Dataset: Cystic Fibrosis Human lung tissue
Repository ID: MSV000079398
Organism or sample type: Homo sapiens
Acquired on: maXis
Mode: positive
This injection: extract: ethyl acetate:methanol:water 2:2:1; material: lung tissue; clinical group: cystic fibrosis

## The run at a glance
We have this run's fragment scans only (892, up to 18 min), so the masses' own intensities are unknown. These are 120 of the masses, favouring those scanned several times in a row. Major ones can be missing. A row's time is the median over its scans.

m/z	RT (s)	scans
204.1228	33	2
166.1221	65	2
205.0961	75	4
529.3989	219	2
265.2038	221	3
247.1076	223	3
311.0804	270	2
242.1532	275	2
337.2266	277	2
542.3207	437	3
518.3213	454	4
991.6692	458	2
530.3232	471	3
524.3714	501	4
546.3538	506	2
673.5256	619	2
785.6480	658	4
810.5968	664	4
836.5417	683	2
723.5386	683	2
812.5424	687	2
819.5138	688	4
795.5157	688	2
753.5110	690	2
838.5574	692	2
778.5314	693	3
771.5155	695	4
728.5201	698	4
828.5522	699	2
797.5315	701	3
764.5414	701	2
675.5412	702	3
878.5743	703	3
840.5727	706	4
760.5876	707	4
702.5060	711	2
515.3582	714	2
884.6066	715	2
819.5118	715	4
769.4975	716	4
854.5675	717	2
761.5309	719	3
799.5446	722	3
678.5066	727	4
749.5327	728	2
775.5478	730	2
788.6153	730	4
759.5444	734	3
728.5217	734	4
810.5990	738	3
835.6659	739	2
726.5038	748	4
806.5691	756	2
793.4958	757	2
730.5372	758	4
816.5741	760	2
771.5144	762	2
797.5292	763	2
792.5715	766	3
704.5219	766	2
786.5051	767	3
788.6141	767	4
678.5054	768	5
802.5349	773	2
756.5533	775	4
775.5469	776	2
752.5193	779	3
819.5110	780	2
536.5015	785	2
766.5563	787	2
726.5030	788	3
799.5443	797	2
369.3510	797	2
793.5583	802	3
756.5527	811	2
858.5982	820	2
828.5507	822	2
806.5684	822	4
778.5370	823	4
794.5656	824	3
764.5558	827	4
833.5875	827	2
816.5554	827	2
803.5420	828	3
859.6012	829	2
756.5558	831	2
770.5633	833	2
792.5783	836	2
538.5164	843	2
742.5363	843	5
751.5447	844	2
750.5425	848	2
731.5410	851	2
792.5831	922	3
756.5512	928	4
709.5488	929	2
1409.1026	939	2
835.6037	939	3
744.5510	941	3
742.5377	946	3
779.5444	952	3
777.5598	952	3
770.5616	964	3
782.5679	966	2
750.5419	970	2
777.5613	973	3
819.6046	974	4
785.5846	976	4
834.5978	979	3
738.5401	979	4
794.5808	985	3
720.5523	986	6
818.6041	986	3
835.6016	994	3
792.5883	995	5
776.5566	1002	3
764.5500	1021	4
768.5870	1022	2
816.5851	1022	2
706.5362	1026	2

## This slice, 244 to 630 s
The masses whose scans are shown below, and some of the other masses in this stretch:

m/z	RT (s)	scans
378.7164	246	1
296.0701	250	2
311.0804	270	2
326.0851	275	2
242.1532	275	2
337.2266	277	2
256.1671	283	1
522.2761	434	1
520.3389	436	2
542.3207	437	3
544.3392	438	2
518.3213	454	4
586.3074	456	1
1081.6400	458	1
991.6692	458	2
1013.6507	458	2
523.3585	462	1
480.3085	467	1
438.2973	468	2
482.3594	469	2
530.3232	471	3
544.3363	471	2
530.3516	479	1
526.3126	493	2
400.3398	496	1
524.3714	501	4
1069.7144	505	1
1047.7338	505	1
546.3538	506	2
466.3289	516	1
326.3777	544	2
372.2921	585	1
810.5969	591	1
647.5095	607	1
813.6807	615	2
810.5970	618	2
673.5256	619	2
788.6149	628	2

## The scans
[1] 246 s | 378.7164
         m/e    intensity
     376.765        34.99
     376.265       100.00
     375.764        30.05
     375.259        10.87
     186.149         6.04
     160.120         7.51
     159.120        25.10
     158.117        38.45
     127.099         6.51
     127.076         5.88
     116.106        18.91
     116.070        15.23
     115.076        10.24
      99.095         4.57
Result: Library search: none. Formula: undetermined. By mass alone: 127.076 C7H11O2+, 116.070 C5H10NO2+, 115.076 C6H11O2+.

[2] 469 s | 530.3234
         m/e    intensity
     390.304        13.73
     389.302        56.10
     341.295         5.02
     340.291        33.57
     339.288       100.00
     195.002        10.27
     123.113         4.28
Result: Fragments are those of a lysophosphatidylethanolamine. Mass fits LPE 22:4, C27H48NO7P, as [M+H]+.
Peak formulas, by exact mass:
339.288: C21H39O3+
389.302: C25H41O3+

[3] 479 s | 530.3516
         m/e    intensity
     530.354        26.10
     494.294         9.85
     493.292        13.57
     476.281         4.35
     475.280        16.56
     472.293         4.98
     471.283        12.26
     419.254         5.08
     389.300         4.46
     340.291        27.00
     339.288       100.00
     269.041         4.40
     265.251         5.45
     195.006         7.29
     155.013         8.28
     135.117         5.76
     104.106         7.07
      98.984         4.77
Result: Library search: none. Formula: undetermined. By mass alone: 135.117 C10H15+, 104.106 C5H14NO+.

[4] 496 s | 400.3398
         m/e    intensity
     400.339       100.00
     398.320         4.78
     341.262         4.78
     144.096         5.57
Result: Best ion formula, uncertain: C23H46NO4+. This scan alone may not settle the call.

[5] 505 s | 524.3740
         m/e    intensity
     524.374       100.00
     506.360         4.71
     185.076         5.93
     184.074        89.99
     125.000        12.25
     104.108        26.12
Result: Composition C26H55NO7P+; not identified further. Estimated probability 1.00. Likely class: Glycerophospholipids.
Peak formulas, by exact mass:
104.108: C5H14NO+
506.360: C26H53NO6P+ loss of H2O
524.374: C26H55NO7P+ precursor

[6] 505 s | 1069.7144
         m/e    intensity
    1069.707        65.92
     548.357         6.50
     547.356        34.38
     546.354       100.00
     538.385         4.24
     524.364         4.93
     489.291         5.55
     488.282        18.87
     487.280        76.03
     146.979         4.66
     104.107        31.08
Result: Composition C52H108N2NaO14P2+; not identified further.

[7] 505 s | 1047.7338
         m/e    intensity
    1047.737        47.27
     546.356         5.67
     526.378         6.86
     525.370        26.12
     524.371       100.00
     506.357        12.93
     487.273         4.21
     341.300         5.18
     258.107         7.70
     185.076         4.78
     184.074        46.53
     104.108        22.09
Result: Composition C52H109N2O14P2+; not identified further.

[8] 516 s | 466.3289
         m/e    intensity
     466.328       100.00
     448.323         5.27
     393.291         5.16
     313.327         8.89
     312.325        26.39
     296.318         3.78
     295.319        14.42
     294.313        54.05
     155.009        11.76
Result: Likely formula C23H48NO6P ([M+H]+, ion C23H49NO6P+). Estimated probability 0.92. Likely class: Glycerophospholipids. This scan alone may not settle the call.
Peak formulas, by exact mass:
294.313: C20H40N+
312.325: C20H42NO+
466.328: C23H49NO6P+ precursor

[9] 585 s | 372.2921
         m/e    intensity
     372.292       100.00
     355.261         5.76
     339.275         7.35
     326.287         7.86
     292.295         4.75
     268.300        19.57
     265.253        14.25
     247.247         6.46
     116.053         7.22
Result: [M+H]+ of C21H41NO2S; a weak lead is 2-(octadec-9-enylamino)-3-sulfanylpropanoic acid, CCCCCCCCC=CCCCCCCCCNC(CS)C(=O)O or something close to it. Estimated probability 0.63.
Peak formulas, by exact mass:
116.053: C5H10NS+
265.253: C18H33O+
268.300: C18H38N+
326.287: C20H40NS+ loss of CH2O2
372.292: C21H42NO2S+ precursor

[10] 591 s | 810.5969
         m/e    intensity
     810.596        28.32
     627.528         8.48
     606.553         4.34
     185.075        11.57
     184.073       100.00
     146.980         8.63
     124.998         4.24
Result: Composition C44H86NNaO8P+; not identified further. Estimated probability 0.95. Likely class: Glycerophospholipids.

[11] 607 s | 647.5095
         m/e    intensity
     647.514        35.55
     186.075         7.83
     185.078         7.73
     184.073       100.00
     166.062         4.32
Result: Likely formula C35H71N2O6P ([M+H]+, ion C35H72N2O6P+). Estimated probability 0.94. Likely class: Sphingolipids.
Peak formulas, by exact mass:
166.062: C5H13NO3P+
647.514: C35H72N2O6P+ precursor

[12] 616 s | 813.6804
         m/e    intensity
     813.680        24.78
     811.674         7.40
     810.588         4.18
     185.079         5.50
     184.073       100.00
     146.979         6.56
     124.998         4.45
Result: Likely formula C47H93N2O6P ([M+H]+, ion C47H94N2O6P+). Estimated probability 0.93. Likely class: Sphingolipids.

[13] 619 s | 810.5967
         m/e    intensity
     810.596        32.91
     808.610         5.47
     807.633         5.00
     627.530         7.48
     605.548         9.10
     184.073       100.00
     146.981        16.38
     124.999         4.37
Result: Likely formula C46H84NO8P ([M+H]+, ion C46H85NO8P+). Estimated probability 0.94. Likely class: Glycerophospholipids.
Peak formulas, by exact mass:
605.548: C39H73O4+
810.596: C46H85NO8P+ precursor

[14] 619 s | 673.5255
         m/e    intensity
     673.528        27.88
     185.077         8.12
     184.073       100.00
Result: Likely formula C37H73N2O6P ([M+H]+, ion C37H74N2O6P+). Estimated probability 0.99. Likely class: Sphingolipids.

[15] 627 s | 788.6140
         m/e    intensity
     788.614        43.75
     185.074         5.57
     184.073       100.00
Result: [M+H]+ of PC 36:1, C44H86NO8P (rule-based lipid annotation).

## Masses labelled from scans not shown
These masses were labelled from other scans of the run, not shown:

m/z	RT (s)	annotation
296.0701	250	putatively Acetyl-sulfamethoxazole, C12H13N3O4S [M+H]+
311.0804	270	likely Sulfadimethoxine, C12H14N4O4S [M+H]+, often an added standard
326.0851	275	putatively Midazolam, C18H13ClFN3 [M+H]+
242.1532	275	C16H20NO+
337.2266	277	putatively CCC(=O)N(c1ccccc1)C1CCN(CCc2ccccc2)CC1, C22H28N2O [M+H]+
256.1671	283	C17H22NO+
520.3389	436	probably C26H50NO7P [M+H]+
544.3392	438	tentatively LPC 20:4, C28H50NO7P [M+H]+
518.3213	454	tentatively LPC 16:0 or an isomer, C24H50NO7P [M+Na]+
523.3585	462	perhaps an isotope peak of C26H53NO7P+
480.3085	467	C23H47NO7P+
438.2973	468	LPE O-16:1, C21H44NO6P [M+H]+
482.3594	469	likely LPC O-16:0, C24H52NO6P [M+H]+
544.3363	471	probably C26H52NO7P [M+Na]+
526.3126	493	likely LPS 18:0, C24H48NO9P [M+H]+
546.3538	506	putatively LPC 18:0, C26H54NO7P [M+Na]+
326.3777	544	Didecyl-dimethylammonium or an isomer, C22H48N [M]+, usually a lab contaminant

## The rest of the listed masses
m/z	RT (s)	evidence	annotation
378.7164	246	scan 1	unlabelled
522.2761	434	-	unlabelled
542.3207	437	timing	probably [M+Na]+ of the molecule that gives 520.3389 (C26H50NO7P)
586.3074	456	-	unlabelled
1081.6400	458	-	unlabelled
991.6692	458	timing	probably [2M+H]+ of the molecule that gives 518.3213 (tentatively LPC 16:0 or an isomer)
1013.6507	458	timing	probably [2M+Na]+ of the molecule that gives 518.3213 (tentatively LPC 16:0 or an isomer)
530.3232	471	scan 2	LPE 22:4, C27H48NO7P [M+H]+
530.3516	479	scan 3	unlabelled
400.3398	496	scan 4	tentatively C23H46NO4+
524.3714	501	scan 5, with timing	probably [M+H]+ of the molecule that gives 546.3538 (putatively LPC 18:0)
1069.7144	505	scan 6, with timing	probably [2M+Na]+ of the molecule that gives 546.3538 (putatively LPC 18:0)
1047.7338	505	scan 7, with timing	probably [2M+H]+ of the molecule that gives 546.3538 (putatively LPC 18:0)
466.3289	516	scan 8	probably C23H48NO6P [M+H]+
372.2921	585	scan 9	tentatively 2-(octadec-9-enylamino)-3-sulfanylpropanoic acid or an isomer, C21H41NO2S [M+H]+
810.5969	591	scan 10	C44H86NNaO8P+
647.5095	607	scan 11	probably C35H71N2O6P [M+H]+
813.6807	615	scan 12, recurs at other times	probably C47H93N2O6P [M+H]+ (perhaps background, or a peak's tail)
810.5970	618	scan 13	probably C46H84NO8P [M+H]+
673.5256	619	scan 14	probably C37H73N2O6P [M+H]+
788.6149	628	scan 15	PC 36:1, C44H86NO8P [M+H]+

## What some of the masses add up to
- At 436 s, 2 masses probably come from one molecule, C26H50NO7P: 520.3389 [M+H]+ and 542.3207 [M+Na]+.
- At 454 s, 3 masses probably come from one molecule, tentatively LPC 16:0 or an isomer (C24H50NO7P): 518.3213 [M+Na]+, 991.6692 [2M+H]+ and 1013.6507 [2M+Na]+.
- At 506 s, 4 masses probably come from one molecule, putatively LPC 18:0 (C26H54NO7P): 546.3538 [M+Na]+, 524.3714 [M+H]+, 1047.7338 [2M+H]+ and 1069.7144 [2M+Na]+.